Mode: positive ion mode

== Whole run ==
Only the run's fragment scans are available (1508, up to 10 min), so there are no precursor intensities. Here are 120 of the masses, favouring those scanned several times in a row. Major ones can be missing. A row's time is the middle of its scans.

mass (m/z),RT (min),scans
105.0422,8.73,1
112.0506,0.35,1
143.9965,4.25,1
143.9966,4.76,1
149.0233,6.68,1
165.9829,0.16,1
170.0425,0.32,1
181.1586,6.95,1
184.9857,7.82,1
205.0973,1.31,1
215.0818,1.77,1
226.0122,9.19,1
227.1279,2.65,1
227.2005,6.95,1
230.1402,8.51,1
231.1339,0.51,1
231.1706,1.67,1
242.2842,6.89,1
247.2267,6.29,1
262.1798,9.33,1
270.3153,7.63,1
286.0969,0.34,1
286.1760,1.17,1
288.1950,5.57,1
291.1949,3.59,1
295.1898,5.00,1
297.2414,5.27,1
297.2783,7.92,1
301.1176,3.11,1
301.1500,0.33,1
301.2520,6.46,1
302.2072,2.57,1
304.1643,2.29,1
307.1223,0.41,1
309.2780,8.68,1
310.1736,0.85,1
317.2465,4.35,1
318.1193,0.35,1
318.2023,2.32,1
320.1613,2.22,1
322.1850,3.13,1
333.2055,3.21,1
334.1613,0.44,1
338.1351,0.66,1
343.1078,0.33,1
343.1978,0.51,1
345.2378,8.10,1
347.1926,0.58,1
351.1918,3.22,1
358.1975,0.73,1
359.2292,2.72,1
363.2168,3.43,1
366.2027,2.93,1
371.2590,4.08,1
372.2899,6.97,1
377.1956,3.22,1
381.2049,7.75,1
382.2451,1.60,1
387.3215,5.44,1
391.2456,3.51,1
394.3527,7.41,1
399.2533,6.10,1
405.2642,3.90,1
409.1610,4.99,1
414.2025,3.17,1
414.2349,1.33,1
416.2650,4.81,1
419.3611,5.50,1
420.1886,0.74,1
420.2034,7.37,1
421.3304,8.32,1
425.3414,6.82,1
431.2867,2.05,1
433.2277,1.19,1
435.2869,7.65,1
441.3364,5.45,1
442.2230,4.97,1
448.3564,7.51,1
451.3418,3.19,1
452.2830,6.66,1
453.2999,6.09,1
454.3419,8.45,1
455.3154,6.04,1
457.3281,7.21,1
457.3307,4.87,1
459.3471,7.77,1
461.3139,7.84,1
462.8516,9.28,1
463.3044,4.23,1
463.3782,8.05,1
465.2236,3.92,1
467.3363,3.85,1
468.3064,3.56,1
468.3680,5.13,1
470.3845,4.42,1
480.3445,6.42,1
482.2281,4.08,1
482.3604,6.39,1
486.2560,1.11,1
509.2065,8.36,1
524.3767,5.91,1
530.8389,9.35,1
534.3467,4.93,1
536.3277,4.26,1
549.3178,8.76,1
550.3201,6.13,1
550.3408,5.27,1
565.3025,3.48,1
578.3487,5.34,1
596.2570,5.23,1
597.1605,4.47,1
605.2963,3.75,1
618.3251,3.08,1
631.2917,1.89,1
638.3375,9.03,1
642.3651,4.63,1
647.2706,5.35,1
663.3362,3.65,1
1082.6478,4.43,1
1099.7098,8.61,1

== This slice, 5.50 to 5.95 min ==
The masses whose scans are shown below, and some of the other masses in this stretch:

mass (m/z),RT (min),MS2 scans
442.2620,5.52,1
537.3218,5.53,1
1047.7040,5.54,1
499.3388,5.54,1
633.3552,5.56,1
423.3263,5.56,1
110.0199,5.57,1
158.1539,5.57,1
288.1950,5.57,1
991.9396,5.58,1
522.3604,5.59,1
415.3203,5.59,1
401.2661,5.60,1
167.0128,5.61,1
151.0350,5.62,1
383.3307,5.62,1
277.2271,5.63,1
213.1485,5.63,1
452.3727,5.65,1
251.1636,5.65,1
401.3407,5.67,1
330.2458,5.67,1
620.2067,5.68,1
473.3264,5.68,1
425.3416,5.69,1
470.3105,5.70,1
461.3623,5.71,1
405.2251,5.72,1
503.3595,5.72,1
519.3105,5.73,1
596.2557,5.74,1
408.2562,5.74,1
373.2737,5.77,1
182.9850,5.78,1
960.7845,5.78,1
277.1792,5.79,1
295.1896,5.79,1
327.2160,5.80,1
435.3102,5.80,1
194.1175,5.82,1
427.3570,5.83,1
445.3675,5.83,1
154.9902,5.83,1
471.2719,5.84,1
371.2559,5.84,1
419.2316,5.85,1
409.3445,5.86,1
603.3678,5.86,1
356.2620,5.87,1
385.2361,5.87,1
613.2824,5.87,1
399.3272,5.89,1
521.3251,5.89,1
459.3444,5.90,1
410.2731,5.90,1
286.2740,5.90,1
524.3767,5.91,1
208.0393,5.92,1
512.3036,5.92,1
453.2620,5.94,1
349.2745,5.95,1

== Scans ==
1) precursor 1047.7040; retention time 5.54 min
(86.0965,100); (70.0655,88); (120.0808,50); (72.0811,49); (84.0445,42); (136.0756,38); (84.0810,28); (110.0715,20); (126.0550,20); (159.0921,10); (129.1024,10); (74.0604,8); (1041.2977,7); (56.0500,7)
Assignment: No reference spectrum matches. Formula: undetermined. Small ions: 159.0921 C10H11N2+, 129.1024 C6H13N2O+, 120.0808 C8H10N+, 86.0965 C5H12N+, 84.0810 C5H10N+, 84.0445 C4H6NO+, 74.0604 C3H8NO+, 72.0811 C4H10N+, 70.0655 C4H8N+, 56.0500 C3H6N+. Often a marker: 120.0808 (phenylalanine immonium), 86.0965 (leucine or isoleucine immonium), 84.0810 (lysine or pipecolate immonium); isomers are possible.

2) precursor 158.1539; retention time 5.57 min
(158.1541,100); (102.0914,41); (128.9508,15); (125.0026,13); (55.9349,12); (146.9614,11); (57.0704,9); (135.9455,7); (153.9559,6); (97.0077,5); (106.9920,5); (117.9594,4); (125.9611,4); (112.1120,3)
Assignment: C9H20NO+; most likely C9H19NO as [M+H]+. No structure assigned.

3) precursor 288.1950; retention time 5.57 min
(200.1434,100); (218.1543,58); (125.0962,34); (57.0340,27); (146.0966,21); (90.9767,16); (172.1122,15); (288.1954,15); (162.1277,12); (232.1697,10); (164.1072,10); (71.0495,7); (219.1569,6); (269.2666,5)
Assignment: Ion formula probably C18H26NO2+. A better scan would help confirm this. Confidence 0.56.
Peak formulas, by exact mass: 57.0340: C3H5O+; 71.0495: C4H7O+; 125.0962: C8H13O+; 146.0966: C10H12N+; 162.1277: C11H16N+; 164.1072: C10H14NO+; 172.1122: C12H14N+; 200.1434: C14H18N+ (loss of C4H8O2); 218.1543: C14H20NO+ (loss of C4H6O); 232.1697: C15H22NO+ (loss of C3H4O); 288.1954: C18H26NO2+ (precursor)

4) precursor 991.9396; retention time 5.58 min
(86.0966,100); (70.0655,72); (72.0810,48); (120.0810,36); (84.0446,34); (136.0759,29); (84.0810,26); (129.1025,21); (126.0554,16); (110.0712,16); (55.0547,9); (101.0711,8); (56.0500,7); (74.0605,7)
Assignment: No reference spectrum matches. Formula: undetermined. Small ions: 136.0759 C8H10NO+, 129.1025 C6H13N2O+, 126.0554 C6H8NO2+, 120.0810 C8H10N+, 110.0712 C5H8N3+, 101.0711 C4H9N2O+, 86.0966 C5H12N+, 84.0810 C5H10N+, 84.0446 C4H6NO+, 74.0605 C3H8NO+, 72.0810 C4H10N+, 70.0655 C4H8N+, 56.0500 C3H6N+, 55.0547 C4H7+. Often a marker: 136.0759 (tyrosine immonium), 120.0810 (phenylalanine immonium), 110.0712 (histidine immonium); isomers are possible.

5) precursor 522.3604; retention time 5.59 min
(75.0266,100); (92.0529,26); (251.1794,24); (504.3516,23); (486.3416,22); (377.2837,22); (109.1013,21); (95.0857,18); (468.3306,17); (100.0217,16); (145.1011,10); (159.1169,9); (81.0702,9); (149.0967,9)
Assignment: Ion formula probably C30H52NO4S+. Confidence 0.59.
Peak formulas, by exact mass: 75.0266: C3H7S+; 81.0702: C6H9+; 92.0529: C3H10NS+; 95.0857: C7H11+; 100.0217: C4H6NS+; 109.1013: C8H13+; 145.1011: C11H13+; 149.0967: C10H13O+; 159.1169: C12H15+; 251.1794: C19H23+; 377.2837: C27H37O+; 468.3306: C30H46NOS+ (loss of 3 H2O); 486.3416: C30H48NO2S+ (loss of 2 H2O); 504.3516: C30H50NO3S+ (loss of H2O)

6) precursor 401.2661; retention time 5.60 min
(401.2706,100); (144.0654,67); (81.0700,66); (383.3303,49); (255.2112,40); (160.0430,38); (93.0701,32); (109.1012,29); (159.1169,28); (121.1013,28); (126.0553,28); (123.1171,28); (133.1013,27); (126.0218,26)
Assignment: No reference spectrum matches. Formula: undetermined. Small ions: 159.1169 C12H15+, 144.0654 C6H10NO3+, 133.1013 C10H13+, 126.0553 C6H8NO2+, 123.1171 C9H15+, 121.1013 C9H13+, 109.1012 C8H13+, 93.0701 C7H9+, 81.0700 C6H9+.

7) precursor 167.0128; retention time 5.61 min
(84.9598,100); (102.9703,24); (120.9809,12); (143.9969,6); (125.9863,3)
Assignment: Likely inorganic or metal-containing ion. Confidence 0.80.

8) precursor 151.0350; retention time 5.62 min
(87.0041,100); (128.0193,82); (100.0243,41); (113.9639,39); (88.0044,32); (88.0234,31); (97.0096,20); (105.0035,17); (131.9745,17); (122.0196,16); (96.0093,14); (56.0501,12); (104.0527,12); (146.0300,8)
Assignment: Likely magnesium adduct ion: MgC5H7N2O2+. Confidence 0.64.

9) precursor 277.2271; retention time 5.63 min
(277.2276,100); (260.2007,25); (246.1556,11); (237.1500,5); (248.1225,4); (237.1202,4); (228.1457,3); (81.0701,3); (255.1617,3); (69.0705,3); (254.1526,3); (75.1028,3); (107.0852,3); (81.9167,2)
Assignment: C17H29N2O+; most likely C17H28N2O as [M+H]+. No structure assigned.

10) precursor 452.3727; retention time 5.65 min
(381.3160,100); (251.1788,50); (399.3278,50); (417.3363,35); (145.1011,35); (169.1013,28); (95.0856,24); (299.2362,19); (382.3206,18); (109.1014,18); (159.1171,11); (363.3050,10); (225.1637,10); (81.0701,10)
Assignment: C27H50NO4+; most likely C27H46O4 as [M+NH4]+. No structure assigned. Confidence 0.89. Class: Steroids and steroid derivatives.
Peak formulas, by exact mass: 81.0701: C6H9+; 95.0856: C7H11+; 109.1014: C8H13+; 145.1011: C11H13+; 159.1171: C12H15+; 169.1013: C13H13+; 225.1637: C17H21+; 363.3050: C27H39+; 381.3160: C27H41O+; 399.3278: C27H43O2+ (loss of 2 H2O + NH3); 417.3363: C27H45O3+ (loss of H2O + NH3)
Chance of each structure for C27H46O4 [M+NH4]+: 0.08 CC(CO)CCCC(C)C1CCC2C3C(O)C=C4CC(O)CCC4(C)C3CC(O)C12C; 0.05 5-Cholestene-3beta,7alpha,12alpha,25-tetrol, CC(CCCC(C)(C)O)C1CCC2C3C(O)C=C4CC(O)CCC4(C)C3CC(O)C12C; 0.87 none of these

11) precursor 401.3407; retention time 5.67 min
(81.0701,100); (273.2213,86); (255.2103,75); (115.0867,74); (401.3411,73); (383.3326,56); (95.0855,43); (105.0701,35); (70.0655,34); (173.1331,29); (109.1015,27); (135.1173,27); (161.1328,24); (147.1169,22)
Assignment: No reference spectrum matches. Formula: undetermined. Small ions: 173.1331 C13H17+, 161.1328 C12H17+, 147.1169 C11H15+, 135.1173 C10H15+, 115.0867 C5H11N2O+, 109.1015 C8H13+, 105.0701 C8H9+, 95.0855 C7H11+, 81.0701 C6H9+, 70.0655 C4H8N+. Often a marker: 70.0655 (proline immonium); isomers are possible.

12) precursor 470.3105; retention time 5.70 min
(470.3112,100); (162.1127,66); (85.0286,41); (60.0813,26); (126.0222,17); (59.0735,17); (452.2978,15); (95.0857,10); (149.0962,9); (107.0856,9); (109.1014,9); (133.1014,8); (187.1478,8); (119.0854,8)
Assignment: Ion formula probably C25H44NO7+. Confidence 0.70.
Peak formulas, by exact mass: 60.0813: C3H10N+; 85.0286: C4H5O2+; 95.0857: C7H11+; 107.0856: C8H11+; 109.1014: C8H13+; 119.0854: C9H11+; 133.1014: C10H13+; 149.0962: C10H13O+; 162.1127: C7H16NO3+; 187.1478: C14H19+; 470.3112: C25H44NO7+ (precursor)

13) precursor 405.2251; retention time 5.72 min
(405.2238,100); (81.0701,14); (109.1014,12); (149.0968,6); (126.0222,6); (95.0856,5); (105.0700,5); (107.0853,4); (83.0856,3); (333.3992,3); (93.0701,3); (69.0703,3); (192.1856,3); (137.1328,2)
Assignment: C21H34NaO6+; most likely C21H34O6 as [M+Na]+. No structure assigned. This ion alone may not settle the call. Confidence 0.85.
Peak formulas, by exact mass: 69.0703: C5H9+; 81.0701: C6H9+; 83.0856: C6H11+; 93.0701: C7H9+; 95.0856: C7H11+; 105.0700: C8H9+; 107.0853: C8H11+; 109.1014: C8H13+; 137.1328: C10H17+; 149.0968: C10H13O+; 405.2238: C21H34NaO6+ (precursor)

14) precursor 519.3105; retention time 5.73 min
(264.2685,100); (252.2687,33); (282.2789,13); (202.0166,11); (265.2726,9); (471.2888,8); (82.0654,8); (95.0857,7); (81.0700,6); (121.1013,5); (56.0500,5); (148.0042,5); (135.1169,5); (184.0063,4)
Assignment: Ion formula probably C25H47N2O7S+. Confidence 0.57.
Peak formulas, by exact mass: 56.0500: C3H6N+; 81.0700: C6H9+; 82.0654: C5H8N+; 95.0857: C7H11+; 121.1013: C9H13+; 135.1169: C10H15+; 184.0063: C7H6NO3S+; 202.0166: C7H8NO4S+; 252.2687: C17H34N+; 264.2685: C18H34N+; 282.2789: C18H36NO+; 471.2888: C24H43N2O5S+ (loss of CH4O2)

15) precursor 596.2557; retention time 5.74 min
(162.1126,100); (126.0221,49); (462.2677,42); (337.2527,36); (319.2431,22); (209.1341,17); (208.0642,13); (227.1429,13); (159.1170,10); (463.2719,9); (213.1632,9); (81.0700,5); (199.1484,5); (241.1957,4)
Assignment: C26H46NO10S2+; most likely C26H45NO10S2 as [M+H]+. No structure assigned. Confidence 0.73. Class: Steroids and steroid derivatives.
Peak formulas, by exact mass: 81.0700: C6H9+; 126.0221: C2H8NO3S+; 159.1170: C12H15+; 162.1126: C7H16NO3+; 199.1484: C15H19+; 208.0642: C7H14NO4S+; 213.1632: C16H21+; 227.1429: C16H19O+; 241.1957: C18H25+; 319.2431: C24H31+; 337.2527: C24H33O+; 462.2677: C22H40NO9+
Chance of each structure for C26H45NO10S2 [M+H]+: 0.27 3-Sulfocholyltaurine, CC(CCC(=O)NCCS(=O)(=O)O)C1CCC2C3C(O)CC4CC(OS(=O)(=O)O)CCC4(C)C3CC(O)C12C; 0.03 CC(CCC(=O)NCCS(=O)(=O)O)C1CCC2C3C(OS(=O)(=O)O)CC4CC(O)CCC4(C)C3CC(O)C12C; 0.70 none of these

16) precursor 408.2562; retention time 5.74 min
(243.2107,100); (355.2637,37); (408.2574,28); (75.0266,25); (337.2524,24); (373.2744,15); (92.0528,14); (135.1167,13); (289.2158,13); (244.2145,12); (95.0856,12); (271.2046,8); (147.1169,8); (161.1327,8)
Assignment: Ion formula probably C23H38NO3S+. Confidence 0.57.
Peak formulas, by exact mass: 75.0266: C3H7S+; 92.0528: C3H10NS+; 95.0856: C7H11+; 135.1167: C10H15+; 147.1169: C11H15+; 161.1327: C12H17+; 243.2107: C18H27+; 271.2046: C19H27O+; 289.2158: C19H29O2+; 408.2574: C23H38NO3S+ (precursor)
Chance of each structure for C23H37NO3S [M+H]+: 0.11 CSCCNC(=O)C1CC23CCC4C(C)(C(=O)O)CCCC4(C)C2CCC1C3 (in silico); 0.89 none of these

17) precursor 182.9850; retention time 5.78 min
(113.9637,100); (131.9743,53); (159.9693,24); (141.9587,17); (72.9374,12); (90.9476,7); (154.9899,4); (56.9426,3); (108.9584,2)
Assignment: Likely inorganic or metal-containing ion. Confidence 0.80.

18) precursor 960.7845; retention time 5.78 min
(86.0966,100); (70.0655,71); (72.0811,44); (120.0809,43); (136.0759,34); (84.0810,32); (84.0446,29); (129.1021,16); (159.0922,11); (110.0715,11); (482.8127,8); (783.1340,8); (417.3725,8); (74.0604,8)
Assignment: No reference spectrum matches. Formula: undetermined. Small ions: 159.0922 C10H11N2+, 136.0759 C8H10NO+, 120.0809 C8H10N+, 86.0966 C5H12N+, 84.0810 C5H10N+, 84.0446 C4H6NO+, 74.0604 C3H8NO+, 72.0811 C4H10N+, 70.0655 C4H8N+. Often a marker: 136.0759 (tyrosine immonium), 120.0809 (phenylalanine immonium), 86.0966 (leucine or isoleucine immonium); isomers are possible.

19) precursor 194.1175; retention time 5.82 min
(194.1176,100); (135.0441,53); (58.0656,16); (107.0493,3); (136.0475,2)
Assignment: [M]+ of C11H16NO2; best candidate, uncertain: (4-carboxyphenyl)methyl-trimethylazanium, C[N+](C)(C)Cc1ccc(C(=O)O)cc1. Confidence 0.58.
Peak formulas, by exact mass: 58.0656: C3H8N+; 107.0493: C7H7O+ (loss of C4H9NO); 135.0441: C8H7O2+ (loss of C3H9N); 194.1176: C11H16NO2+ (precursor)
Chance of each structure for C11H16NO2 [M]+: 0.58 (4-carboxyphenyl)methyl-trimethylazanium, C[N+](C)(C)Cc1ccc(C(=O)O)cc1; 0.06 (3-carboxyphenyl)methyl-trimethylazanium, C[N+](C)(C)Cc1cccc(C(=O)O)c1; 0.36 none of these

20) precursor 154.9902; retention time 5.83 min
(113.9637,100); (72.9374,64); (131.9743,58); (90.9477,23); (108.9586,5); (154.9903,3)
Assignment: Likely inorganic or metal-containing ion. Confidence 0.80.

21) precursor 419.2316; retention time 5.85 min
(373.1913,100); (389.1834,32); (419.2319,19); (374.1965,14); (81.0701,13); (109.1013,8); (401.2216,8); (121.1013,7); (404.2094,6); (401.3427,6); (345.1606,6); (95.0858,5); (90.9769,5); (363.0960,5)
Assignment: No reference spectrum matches. Formula: undetermined. Mass differences fit C2H6O to 373.1913. Small ions: 121.1013 C9H13+, 109.1013 C8H13+, 95.0858 C7H11+, 81.0701 C6H9+.

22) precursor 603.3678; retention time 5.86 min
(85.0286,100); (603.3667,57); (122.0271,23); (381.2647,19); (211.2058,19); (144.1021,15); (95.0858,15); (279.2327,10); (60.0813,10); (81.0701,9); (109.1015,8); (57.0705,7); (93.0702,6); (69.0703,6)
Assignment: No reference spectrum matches. Tentative formulas, best first: C30H55N2O8S+ 0.14. Small ions: 144.1021 C7H14NO2+, 109.1015 C8H13+, 95.0858 C7H11+, 93.0702 C7H9+, 85.0286 C4H5O2+, 81.0701 C6H9+, 69.0703 C5H9+, 60.0813 C3H10N+, 57.0705 C4H9+. Often a marker: 85.0286 (the acylcarnitine marker); isomers are possible.

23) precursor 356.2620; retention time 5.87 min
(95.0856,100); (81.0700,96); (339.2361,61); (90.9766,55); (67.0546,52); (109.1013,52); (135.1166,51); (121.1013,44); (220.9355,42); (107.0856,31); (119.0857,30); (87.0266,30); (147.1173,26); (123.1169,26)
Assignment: Formula only (level 4): C20H37NO2S, [M+H]+.
Peak formulas, by exact mass: 67.0546: C5H7+; 81.0700: C6H9+; 87.0266: C4H7S+; 95.0856: C7H11+; 107.0856: C8H11+; 109.1013: C8H13+; 119.0857: C9H11+; 121.1013: C9H13+; 123.1169: C9H15+; 135.1166: C10H15+; 147.1173: C11H15+; 339.2361: C20H35O2S+ (loss of NH3)

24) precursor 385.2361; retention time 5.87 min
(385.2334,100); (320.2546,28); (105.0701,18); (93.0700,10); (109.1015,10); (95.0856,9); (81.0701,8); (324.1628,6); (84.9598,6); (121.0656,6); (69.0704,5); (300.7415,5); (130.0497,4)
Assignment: Ion formula probably C22H34NaO4+. A better scan would help confirm this. Confidence 0.66.
Peak formulas, by exact mass: 69.0704: C5H9+; 81.0701: C6H9+; 93.0700: C7H9+; 95.0856: C7H11+; 105.0701: C8H9+; 109.1015: C8H13+; 121.0656: C8H9O+; 385.2334: C22H34NaO4+ (precursor)

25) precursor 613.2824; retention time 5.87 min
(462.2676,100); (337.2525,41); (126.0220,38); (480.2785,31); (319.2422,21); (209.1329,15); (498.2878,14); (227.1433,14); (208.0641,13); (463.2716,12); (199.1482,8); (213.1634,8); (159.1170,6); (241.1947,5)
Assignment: The ion is C26H49N2O10S2+. Confidence 0.97. Class: Steroids and steroid derivatives.
Peak formulas, by exact mass: 126.0220: C2H8NO3S+; 159.1170: C12H15+; 199.1482: C15H19+; 208.0641: C7H14NO4S+; 213.1634: C16H21+; 227.1433: C16H19O+; 241.1947: C18H25+; 480.2785: C22H42NO10+

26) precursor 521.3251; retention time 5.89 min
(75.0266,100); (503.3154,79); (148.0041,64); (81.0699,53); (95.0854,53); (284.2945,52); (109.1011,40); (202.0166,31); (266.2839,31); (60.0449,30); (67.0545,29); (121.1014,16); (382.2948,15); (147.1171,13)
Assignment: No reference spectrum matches. Formula: undetermined. Mass differences fit H2O to 503.3154. Small ions: 147.1171 C11H15+, 121.1014 C9H13+, 109.1011 C8H13+, 95.0854 C7H11+, 81.0699 C6H9+, 67.0545 C5H7+, 60.0449 C2H6NO+.

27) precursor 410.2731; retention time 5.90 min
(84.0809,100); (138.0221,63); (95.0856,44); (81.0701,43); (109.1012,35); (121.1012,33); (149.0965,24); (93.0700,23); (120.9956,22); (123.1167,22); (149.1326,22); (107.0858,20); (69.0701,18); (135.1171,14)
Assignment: Ion formula probably C23H40NO3S+. Confidence 0.61. Class: Prenol lipids.
Peak formulas, by exact mass: 69.0701: C5H9+; 81.0701: C6H9+; 84.0809: C5H10N+; 93.0700: C7H9+; 95.0856: C7H11+; 107.0858: C8H11+; 109.1012: C8H13+; 120.9956: C3H5O3S+; 121.1012: C9H13+; 123.1167: C9H15+; 135.1171: C10H15+; 138.0221: C3H8NO3S+; 149.0965: C10H13O+; 149.1326: C11H17+
Chance of each structure for C23H39NO3S [M+H]+: 0.13 CC(C)=CCCC(C)=CCCC(C)=CCCC(C)=CCNC(=O)CS(C)(=O)=O (in silico); 0.87 none of these

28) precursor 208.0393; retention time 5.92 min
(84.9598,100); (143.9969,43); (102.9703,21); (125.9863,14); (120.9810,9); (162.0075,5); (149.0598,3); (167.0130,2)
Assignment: Likely calcium adduct ion: CaC7H10N3O2+. Confidence 0.80.

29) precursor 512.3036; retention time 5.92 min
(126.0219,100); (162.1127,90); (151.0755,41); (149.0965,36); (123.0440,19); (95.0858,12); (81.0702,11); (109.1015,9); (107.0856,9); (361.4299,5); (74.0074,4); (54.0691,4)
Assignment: C27H46NO6S+; most likely C27H45NO6S as [M+H]+. No structure assigned. A better scan would help confirm this. Confidence 0.86.
Peak formulas, by exact mass: 81.0702: C6H9+; 95.0858: C7H11+; 107.0856: C8H11+; 109.1015: C8H13+; 123.0440: C7H7O2+; 126.0219: C2H8NO3S+; 149.0965: C10H13O+; 151.0755: C9H11O2+; 162.1127: C7H16NO3+
Chance of each structure for C27H45NO6S [M+H]+: 0.12 Cc1c(O)cc2c(c1C)OC(C)(CCCC(C)CCCC(C)CCC(=O)NCCS(=O)(=O)O)CC2 (in silico); 0.88 none of these

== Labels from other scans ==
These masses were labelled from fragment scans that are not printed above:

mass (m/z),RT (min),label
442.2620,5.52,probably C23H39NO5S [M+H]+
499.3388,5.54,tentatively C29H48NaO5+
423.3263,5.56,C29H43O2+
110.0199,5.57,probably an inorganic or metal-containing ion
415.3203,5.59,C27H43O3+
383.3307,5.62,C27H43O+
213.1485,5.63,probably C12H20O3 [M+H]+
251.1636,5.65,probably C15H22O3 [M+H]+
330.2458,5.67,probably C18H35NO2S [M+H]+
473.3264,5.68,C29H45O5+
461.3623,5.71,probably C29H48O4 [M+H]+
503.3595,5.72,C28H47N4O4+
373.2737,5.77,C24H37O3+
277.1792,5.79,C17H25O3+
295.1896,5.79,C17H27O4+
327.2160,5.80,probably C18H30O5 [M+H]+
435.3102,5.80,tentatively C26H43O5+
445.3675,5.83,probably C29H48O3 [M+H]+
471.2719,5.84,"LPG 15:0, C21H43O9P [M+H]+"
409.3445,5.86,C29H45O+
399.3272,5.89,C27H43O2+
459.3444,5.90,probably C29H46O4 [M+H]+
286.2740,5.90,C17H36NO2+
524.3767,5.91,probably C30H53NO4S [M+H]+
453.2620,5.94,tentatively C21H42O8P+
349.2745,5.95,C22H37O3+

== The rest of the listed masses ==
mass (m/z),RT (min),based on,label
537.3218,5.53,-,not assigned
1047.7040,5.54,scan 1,not assigned
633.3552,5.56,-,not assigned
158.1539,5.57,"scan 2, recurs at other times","probably C9H19NO [M+H]+ (perhaps background, or a peak's tail)"
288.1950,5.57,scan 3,tentatively C18H26NO2+
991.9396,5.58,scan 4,not assigned
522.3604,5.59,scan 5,tentatively C30H52NO4S+
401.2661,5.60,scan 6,not assigned
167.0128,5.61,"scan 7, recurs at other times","probably an inorganic or metal-containing ion (perhaps background, or a peak's tail)"
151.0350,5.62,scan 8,probably a magnesium adduct ion
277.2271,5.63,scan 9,probably C17H28N2O [M+H]+
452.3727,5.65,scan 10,probably C27H46O4 [M+NH4]+
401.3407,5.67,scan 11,not assigned
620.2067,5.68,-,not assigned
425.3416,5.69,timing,probably [M+H-2H2O]+ of the molecule that gives 461.3623 (C29H48O4)
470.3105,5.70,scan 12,tentatively C25H44NO7+
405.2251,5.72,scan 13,probably C21H34O6 [M+Na]+
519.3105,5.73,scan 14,tentatively C25H47N2O7S+
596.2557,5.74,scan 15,probably C26H45NO10S2 [M+H]+
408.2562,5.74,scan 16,tentatively C23H38NO3S+
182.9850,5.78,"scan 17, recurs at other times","probably an inorganic or metal-containing ion (perhaps background, or a peak's tail)"
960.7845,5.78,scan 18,not assigned
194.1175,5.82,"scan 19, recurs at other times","tentatively (4-carboxyphenyl)methyl-trimethylazanium, C11H16NO2 [M]+, usually a lab contaminant (perhaps background, or a peak's tail)"
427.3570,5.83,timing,probably [M+H-H2O]+ of the molecule that gives 445.3675 (C29H48O3)
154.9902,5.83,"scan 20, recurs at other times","probably an inorganic or metal-containing ion (perhaps background, or a peak's tail)"
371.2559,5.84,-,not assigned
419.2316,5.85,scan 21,not assigned
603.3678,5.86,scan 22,not assigned
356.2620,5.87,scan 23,probably C20H37NO2S [M+H]+
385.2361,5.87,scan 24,tentatively C22H34NaO4+
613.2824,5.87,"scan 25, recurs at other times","C26H49N2O10S2+ (perhaps background, or a peak's tail)"
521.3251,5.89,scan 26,not assigned
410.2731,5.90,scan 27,tentatively C23H40NO3S+
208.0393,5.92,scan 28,probably a calcium adduct ion
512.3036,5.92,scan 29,probably C27H45NO6S [M+H]+

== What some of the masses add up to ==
- At 5.71 min, 2 masses probably come from one molecule, C29H48O4: 461.3623 [M+H]+ and 425.3416 [M+H-2H2O]+.
- At 5.83 min, 2 masses probably come from one molecule, C29H48O3: 445.3675 [M+H]+ and 427.3570 [M+H-H2O]+.